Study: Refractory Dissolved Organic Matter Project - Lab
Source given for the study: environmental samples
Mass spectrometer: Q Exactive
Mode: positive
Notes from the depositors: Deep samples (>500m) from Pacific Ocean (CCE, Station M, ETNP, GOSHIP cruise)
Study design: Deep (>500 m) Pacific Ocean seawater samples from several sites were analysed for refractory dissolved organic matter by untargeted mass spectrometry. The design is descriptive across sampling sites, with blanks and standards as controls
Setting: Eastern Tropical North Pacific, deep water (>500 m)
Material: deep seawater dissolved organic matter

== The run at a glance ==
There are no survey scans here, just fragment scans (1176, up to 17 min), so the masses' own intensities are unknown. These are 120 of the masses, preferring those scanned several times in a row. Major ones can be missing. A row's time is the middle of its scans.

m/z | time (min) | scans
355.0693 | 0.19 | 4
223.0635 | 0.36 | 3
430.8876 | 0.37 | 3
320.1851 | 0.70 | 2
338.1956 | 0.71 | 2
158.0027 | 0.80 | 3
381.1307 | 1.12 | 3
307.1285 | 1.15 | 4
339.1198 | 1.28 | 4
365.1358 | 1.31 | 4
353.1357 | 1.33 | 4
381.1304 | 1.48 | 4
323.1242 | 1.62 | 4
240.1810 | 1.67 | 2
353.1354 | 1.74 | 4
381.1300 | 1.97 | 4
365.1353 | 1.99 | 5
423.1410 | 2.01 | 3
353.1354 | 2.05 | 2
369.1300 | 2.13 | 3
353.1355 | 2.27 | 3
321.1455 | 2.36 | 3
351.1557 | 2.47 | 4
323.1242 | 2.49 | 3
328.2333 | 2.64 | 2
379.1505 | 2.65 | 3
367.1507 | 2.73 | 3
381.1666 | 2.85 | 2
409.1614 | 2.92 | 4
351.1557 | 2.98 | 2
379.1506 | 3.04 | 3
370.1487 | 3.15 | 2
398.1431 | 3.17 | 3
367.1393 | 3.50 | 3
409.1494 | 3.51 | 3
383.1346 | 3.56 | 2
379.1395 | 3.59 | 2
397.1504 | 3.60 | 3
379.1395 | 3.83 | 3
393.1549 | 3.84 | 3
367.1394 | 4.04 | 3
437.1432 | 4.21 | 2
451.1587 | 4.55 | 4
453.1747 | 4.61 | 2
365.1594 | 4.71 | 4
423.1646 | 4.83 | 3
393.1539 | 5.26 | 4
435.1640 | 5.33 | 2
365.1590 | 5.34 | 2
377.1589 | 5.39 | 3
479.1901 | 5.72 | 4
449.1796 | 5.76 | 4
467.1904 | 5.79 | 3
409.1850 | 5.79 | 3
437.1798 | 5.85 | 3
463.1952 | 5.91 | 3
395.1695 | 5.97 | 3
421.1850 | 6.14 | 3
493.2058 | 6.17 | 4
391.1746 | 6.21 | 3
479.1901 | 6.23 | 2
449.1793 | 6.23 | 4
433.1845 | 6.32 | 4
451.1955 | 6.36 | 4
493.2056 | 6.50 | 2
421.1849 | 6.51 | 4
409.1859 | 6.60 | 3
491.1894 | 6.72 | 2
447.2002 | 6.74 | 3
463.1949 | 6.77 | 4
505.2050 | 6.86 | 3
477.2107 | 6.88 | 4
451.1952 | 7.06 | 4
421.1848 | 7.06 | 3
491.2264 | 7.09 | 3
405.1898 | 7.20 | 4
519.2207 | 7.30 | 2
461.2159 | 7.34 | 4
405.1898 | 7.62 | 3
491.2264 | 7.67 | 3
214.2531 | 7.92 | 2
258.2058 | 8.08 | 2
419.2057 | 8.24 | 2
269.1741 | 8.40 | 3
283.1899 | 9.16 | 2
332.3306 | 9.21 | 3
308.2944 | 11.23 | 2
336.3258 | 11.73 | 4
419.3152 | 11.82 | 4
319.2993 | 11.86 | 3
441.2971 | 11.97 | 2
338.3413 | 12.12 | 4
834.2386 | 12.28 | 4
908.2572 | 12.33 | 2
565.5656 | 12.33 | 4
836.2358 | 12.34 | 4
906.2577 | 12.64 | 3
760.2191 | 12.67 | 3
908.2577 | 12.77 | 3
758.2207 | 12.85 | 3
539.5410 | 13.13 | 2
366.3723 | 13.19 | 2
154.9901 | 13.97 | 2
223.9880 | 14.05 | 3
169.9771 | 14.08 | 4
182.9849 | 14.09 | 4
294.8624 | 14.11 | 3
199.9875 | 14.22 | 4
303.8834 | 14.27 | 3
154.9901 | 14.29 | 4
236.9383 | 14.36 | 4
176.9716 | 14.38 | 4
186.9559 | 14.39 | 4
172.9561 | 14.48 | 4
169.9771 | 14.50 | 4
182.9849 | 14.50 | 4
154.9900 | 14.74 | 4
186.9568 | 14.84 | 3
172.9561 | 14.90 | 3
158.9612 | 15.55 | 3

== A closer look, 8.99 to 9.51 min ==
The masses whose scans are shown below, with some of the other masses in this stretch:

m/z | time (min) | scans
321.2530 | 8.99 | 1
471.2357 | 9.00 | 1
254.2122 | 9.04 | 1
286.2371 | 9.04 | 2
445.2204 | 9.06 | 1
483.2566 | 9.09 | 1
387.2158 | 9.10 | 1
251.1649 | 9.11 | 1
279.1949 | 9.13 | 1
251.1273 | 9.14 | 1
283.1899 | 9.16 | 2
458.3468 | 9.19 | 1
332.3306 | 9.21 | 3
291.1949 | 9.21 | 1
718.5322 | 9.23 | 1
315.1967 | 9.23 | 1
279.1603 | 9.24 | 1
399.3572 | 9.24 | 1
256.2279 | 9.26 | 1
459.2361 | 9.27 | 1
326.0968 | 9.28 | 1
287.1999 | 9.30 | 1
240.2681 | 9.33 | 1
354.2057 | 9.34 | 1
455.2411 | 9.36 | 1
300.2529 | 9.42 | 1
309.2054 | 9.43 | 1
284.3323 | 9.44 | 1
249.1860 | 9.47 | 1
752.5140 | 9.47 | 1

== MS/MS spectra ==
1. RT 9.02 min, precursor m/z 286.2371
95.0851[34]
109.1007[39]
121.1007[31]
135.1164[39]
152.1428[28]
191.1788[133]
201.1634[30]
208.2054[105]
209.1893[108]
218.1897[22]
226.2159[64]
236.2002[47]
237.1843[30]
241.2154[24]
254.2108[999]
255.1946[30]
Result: Likely formula C16H31NO3 ([M+H]+, ion C16H32NO3+). (p = 0.98).
Fragment ions:
  191.1788 C14H23+
  208.2054 C14H26N+
  209.1893 C14H25O+
  226.2159 C14H28NO+
  236.2002 C15H26NO+
  254.2108 C15H28NO2+

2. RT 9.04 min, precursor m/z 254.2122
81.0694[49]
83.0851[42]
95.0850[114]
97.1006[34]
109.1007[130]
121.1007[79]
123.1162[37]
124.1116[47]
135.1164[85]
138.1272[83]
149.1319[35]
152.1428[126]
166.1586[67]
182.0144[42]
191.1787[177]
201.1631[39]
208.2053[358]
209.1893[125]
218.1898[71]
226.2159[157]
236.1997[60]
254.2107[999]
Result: Ion formula C15H28NO2+; adduct and structure open. (p = 0.99).
Fragment ions:
  81.0694 C6H9+
  83.0851 C6H11+
  95.0850 C7H11+
  97.1006 C7H13+
  109.1007 C8H13+
  121.1007 C9H13+
  123.1162 C9H15+
  124.1116 C8H14N+
  135.1164 C10H15+
  138.1272 C9H16N+
  149.1319 C11H17+
  152.1428 C10H18N+
  166.1586 C11H20N+
  191.1787 C14H23+
  201.1631 C15H21+
  208.2053 C14H26N+
  209.1893 C14H25O+
  218.1898 C15H24N+
  226.2159 C14H28NO+
  236.1997 C15H26NO+
  254.2107 C15H28NO2+ (precursor)

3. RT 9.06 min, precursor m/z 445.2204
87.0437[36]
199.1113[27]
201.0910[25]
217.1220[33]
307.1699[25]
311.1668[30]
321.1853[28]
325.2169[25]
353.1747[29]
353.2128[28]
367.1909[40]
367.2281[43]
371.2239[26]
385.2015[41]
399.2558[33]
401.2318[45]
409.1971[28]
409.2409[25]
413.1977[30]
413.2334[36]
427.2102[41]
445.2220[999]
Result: Ion formula probably C25H33O7+.

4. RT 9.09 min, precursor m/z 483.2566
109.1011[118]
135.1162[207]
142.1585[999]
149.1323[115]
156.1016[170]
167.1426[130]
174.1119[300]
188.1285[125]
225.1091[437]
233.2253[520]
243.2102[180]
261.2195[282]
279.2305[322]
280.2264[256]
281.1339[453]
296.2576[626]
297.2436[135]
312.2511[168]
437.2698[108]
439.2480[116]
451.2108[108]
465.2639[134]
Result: Ion formula C23H40NaO9+; adduct and structure open. A better scan would help confirm this.

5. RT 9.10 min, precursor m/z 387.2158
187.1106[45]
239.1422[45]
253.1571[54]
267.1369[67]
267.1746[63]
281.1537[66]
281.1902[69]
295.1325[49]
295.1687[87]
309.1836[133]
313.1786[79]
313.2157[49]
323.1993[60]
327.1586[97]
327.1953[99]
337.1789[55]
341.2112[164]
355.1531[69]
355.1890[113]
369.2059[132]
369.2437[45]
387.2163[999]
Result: Ion formula C23H31O5+; adduct and structure open. (p = 1.00).
Fragment ions:
  187.1106 C13H15O+
  239.1422 C17H19O+
  253.1571 C18H21O+
  267.1369 C18H19O2+
  267.1746 C19H23O+
  281.1537 C19H21O2+
  281.1902 C20H25O+
  295.1687 C20H23O2+
  309.1836 C21H25O2+
  313.1786 C20H25O3+
  313.2157 C21H29O2+
  323.1993 C22H27O2+
  327.1586 C20H23O4+
  327.1953 C21H27O3+
  337.1789 C22H25O3+
  341.2112 C22H29O3+
  355.1890 C22H27O4+
  369.2059 C23H29O4+
  387.2163 C23H31O5+ (precursor)

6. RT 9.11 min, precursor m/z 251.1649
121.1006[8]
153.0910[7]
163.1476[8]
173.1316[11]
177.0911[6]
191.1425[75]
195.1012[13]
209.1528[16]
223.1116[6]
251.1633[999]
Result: Likely formula C15H22O3 ([M+H]+, ion C15H23O3+). (p = 0.89).
Fragment ions:
  121.1006 C9H13+
  153.0910 C9H13O2+
  163.1476 C12H19+
  173.1316 C13H17+
  177.0911 C11H13O2+
  191.1425 C13H19O+
  195.1012 C11H15O3+
  209.1528 C13H21O2+
  251.1633 C15H23O3+ (precursor)

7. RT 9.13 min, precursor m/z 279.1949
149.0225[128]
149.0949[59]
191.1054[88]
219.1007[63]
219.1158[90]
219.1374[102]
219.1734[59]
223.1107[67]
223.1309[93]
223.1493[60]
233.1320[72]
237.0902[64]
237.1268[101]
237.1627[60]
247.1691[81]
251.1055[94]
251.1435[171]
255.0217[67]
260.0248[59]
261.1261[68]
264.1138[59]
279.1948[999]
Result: Ion formula C17H27O3+; adduct and structure open. A better scan would help confirm this.

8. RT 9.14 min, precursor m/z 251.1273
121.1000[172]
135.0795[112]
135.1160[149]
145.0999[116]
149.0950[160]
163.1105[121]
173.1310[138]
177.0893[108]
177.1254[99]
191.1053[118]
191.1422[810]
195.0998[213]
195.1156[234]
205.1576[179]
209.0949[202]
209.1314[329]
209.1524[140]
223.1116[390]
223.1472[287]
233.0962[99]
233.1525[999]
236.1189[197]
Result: Ion formula C14H19O4+; adduct and structure open. A better scan would help confirm this.

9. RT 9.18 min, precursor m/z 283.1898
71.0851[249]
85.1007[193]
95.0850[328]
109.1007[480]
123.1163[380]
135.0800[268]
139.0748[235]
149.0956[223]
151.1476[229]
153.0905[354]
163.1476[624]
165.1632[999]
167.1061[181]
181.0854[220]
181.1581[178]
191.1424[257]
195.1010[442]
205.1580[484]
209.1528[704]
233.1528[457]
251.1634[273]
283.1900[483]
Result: Likely formula C16H26O4 ([M+H]+, ion C16H27O4+). (p = 0.82).
Fragment ions:
  71.0851 C5H11+
  85.1007 C6H13+
  95.0850 C7H11+
  109.1007 C8H13+
  123.1163 C9H15+
  135.0800 C9H11O+
  139.0748 C8H11O2+
  149.0956 C10H13O+
  151.1476 C11H19+
  153.0905 C9H13O2+
  163.1476 C12H19+
  165.1632 C12H21+
  167.1061 C10H15O2+
  181.0854 C10H13O3+
  181.1581 C12H21O+
  191.1424 C13H19O+
  195.1010 C11H15O3+
  205.1580 C14H21O+
  209.1528 C13H21O2+
  233.1528 C15H21O2+
  251.1634 C15H23O3+
  283.1900 C16H27O4+ (precursor)

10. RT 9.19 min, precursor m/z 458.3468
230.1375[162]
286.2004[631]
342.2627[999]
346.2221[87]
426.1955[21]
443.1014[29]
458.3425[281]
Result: Formula candidates: C25H48NO6+, score 0.77. Under C25H48NO6+: assigned product ions: 346.2221 C17H32NO6+, 342.2627 C19H36NO4+, 286.2004 C15H28NO4+, 230.1375 C11H20NO4+.

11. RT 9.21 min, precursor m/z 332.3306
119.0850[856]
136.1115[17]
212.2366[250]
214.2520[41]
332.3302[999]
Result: Ion formula C23H42N+; adduct and structure open. (p = 1.00).
Fragment ions:
  119.0850 C9H11+
  212.2366 C14H30N+
  214.2520 C14H32N+
  332.3302 C23H42N+ (precursor)

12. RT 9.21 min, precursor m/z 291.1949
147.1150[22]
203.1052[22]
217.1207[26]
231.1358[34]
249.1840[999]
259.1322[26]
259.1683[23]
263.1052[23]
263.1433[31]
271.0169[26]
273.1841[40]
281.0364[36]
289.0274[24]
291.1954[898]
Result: Ion formula C18H27O3+; adduct and structure open. (p = 1.00).
Fragment ions:
  249.1840 C16H25O2+
  291.1954 C18H27O3+ (precursor)

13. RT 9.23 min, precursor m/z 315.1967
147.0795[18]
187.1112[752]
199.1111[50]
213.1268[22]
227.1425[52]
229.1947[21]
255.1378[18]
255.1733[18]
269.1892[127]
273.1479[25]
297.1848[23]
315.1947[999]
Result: Tentatively CC(C)c1ccc2c(c1)C(=O)CC1C(C)(C(=O)O)CCCC21C (C20H26O3, [M+H]+). (p = 0.54).
Structure candidates for C20H26O3 [M+H]+, most likely first:
  0.54 CC(C)c1ccc2c(c1)C(=O)CC1C(C)(C(=O)O)CCCC21C
  0.08 CC(C)c1ccc2c(c1)C(=O)CC1(C)C(C(=O)O)CCCC21C
  0.07 CC(C)c1ccc2c(c1)C(=O)CC1C(C)(C)CCCC21C(=O)O
  0.06 CC(C)c1ccc2c(c1)CC(=O)C1C(C)(C(=O)O)CCCC21C
  0.25 other
Fragment ions:
  187.1112 C13H15O+
  199.1111 C14H15O+
  227.1425 C16H19O+
  269.1892 C19H25O+
  315.1947 C20H27O3+ (precursor)

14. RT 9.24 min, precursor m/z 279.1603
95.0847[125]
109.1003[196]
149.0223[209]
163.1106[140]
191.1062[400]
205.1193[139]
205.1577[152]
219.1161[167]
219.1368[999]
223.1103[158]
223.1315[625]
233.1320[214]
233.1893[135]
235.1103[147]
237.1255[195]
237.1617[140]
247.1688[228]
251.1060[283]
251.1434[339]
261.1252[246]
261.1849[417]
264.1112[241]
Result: Ion formula probably C16H23O4+.

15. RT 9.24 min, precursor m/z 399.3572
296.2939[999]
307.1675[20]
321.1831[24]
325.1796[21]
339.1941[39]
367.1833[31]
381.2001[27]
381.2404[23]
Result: Tentatively pendecamaine, CCCCCCCCCCCCCCCC(=O)NCCC[N+](C)(C)CC(=O)[O-] or a related isomer (C23H46N2O3, [M+H]+). (p = 0.62).
Fragment ions:
  296.2939 C19H38NO+

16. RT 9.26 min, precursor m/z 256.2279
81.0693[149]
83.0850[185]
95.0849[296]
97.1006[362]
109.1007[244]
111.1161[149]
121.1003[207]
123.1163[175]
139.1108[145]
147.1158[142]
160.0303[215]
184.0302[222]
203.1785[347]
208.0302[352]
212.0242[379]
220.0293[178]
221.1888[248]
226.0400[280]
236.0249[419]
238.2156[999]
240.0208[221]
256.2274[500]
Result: Ion formula probably C15H30NO2+. (p = 0.79).
Fragment ions:
  81.0693 C6H9+
  83.0850 C6H11+
  95.0849 C7H11+
  97.1006 C7H13+
  109.1007 C8H13+
  111.1161 C8H15+
  121.1003 C9H13+
  123.1163 C9H15+
  139.1108 C9H15O+
  203.1785 C15H23+
  221.1888 C15H25O+
  238.2156 C15H28NO+
  256.2274 C15H30NO2+ (precursor)

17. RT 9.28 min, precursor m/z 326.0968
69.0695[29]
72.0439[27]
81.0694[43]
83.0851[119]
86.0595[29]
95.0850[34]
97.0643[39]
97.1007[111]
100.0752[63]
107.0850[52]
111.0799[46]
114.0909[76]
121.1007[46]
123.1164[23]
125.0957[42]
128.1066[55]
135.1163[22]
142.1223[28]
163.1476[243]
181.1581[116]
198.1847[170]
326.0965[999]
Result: By mass alone: 128.1066 C7H14NO+, 125.0957 C8H13O+, 123.1164 C9H15+, 121.1007 C9H13+, 114.0909 C6H12NO+, 111.0799 C7H11O+, 107.0850 C8H11+, 100.0752 C5H10NO+, 97.1007 C7H13+, 97.0643 C6H9O+, 95.0850 C7H11+, 86.0595 C4H8NO+, 83.0851 C6H11+, 81.0694 C6H9+, 72.0439 C3H6NO+, 69.0695 C5H9+.

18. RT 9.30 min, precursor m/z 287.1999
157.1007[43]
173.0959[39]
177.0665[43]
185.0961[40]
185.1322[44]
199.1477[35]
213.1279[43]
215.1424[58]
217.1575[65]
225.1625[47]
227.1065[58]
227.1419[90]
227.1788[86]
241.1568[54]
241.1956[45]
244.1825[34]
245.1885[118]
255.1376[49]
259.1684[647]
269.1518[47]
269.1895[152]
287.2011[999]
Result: Ion formula C19H27O2+; adduct and structure open. (p = 1.00).
Fragment ions:
  157.1007 C12H13+
  173.0959 C12H13O+
  185.0961 C13H13O+
  185.1322 C14H17+
  199.1477 C15H19+
  215.1424 C15H19O+
  217.1575 C15H21O+
  225.1625 C17H21+
  227.1419 C16H19O+
  227.1788 C17H23+
  245.1885 C17H25O+
  259.1684 C17H23O2+
  269.1895 C19H25O+
  287.2011 C19H27O2+ (precursor)

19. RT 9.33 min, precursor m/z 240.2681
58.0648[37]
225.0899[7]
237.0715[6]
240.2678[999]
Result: Ion formula C16H34N+; adduct and structure open. (p = 0.99).
Fragment ions:
  58.0648 C3H8N+
  240.2678 C16H34N+ (precursor)

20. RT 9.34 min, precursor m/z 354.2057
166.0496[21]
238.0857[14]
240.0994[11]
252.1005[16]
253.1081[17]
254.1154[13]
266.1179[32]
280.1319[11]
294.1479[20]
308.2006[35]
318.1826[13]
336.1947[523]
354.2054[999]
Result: Ion formula C22H28NO3+; adduct and structure open. (p = 1.00).
Fragment ions:
  308.2006 C21H26NO+
  336.1947 C22H26NO2+
  354.2054 C22H28NO3+ (precursor)

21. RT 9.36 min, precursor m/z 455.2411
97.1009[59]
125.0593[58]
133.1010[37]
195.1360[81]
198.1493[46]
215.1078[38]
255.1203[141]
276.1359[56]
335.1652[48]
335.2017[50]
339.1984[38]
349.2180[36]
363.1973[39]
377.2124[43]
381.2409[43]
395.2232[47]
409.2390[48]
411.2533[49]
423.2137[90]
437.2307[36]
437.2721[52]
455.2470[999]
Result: Losses from the precursor: H2O to 437.2307, CH4O to 423.2137, C2H2O3 to 381.2409. By mass alone: 133.1010 C10H13+, 125.0593 C7H9O2+, 97.1009 C7H13+.

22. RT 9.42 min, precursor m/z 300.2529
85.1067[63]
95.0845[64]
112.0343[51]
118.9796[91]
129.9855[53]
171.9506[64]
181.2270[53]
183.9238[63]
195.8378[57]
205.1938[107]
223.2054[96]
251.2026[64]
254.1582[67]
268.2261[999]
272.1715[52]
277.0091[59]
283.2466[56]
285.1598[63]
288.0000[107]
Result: Ion formula probably C17H34NO3+. (p = 0.89).
Fragment ions:
  95.0845 C7H11+
  205.1938 C15H25+
  223.2054 C15H27O+
  268.2261 C16H30NO2+

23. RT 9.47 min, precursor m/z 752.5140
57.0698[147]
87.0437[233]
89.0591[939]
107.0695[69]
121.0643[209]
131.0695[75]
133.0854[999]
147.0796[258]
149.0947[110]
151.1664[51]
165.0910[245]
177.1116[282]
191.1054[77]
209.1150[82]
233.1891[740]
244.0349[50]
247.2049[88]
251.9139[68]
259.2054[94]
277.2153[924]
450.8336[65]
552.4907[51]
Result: Tentatively CC(C)(C)CC(C)(C)c1ccc(OCCOCCOCCOCCOCCOCCOCCOCCOCCOCCOCCOCCO)cc1 (C38H70O13, [M+NH4]+). (p = 0.56).
Structure candidates for C38H70O13 [M+NH4]+, most likely first:
  0.56 CC(C)(C)CC(C)(C)c1ccc(OCCOCCOCCOCCOCCOCCOCCOCCOCCOCCOCCOCCO)cc1
  0.08 CCCCCCCCc1ccc(OCCOCCOCCOCCOCCOCCOCCOCCOCCOCCOCCOCCO)cc1
  0.36 other
Fragment ions:
  57.0698 C4H9+
  87.0437 C4H7O2+
  89.0591 C4H9O2+
  107.0695 C4H11O3+
  121.0643 C8H9O+
  131.0695 C6H11O3+
  133.0854 C6H13O3+
  147.0796 C10H11O+
  149.0947 C10H13O+
  165.0910 C10H13O2+
  177.1116 C8H17O4+
  191.1054 C12H15O2+
  233.1891 C16H25O+
  247.2049 C17H27O+
  259.2054 C18H27O+
  277.2153 C18H29O2+

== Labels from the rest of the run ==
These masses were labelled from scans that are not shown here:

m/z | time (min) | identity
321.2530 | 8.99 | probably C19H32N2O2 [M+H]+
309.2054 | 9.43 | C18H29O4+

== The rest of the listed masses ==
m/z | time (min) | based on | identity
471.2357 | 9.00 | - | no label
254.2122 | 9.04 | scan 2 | C15H28NO2+
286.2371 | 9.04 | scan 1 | probably C16H31NO3 [M+H]+
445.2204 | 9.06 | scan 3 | tentatively C25H33O7+
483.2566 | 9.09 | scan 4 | probably C23H40NaO9+
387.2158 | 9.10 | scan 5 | C23H31O5+
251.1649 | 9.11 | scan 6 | probably C15H22O3 [M+H]+
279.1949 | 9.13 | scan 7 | probably C17H27O3+
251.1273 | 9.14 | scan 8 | probably C14H19O4+
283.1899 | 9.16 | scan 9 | probably C16H26O4 [M+H]+
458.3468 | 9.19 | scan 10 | no label
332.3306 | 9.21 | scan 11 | C23H42N+
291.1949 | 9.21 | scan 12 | C18H27O3+
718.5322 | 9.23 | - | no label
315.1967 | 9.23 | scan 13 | tentatively CC(C)c1ccc2c(c1)C(=O)CC1C(C)(C(=O)O)CCCC21C, C20H26O3 [M+H]+
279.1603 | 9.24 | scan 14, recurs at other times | tentatively C16H23O4+ (perhaps background, or a peak's tail)
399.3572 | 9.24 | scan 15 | tentatively pendecamaine or an isomer, C23H46N2O3 [M+H]+, usually a lab contaminant
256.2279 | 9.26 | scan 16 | tentatively C15H30NO2+
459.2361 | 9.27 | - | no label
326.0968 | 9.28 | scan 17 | no label
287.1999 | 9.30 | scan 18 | C19H27O2+
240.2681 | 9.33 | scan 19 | C16H34N+
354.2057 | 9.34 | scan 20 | C22H28NO3+
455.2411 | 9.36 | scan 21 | no label
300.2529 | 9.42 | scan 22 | tentatively C17H34NO3+
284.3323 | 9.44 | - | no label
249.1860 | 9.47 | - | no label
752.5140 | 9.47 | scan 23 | tentatively CC(C)(C)CC(C)(C)c1ccc(OCCOCCOCCOCCOCCOCCOCCOCCOCCOCCOCCOCCO)cc1, C38H70O13 [M+NH4]+, usually a lab contaminant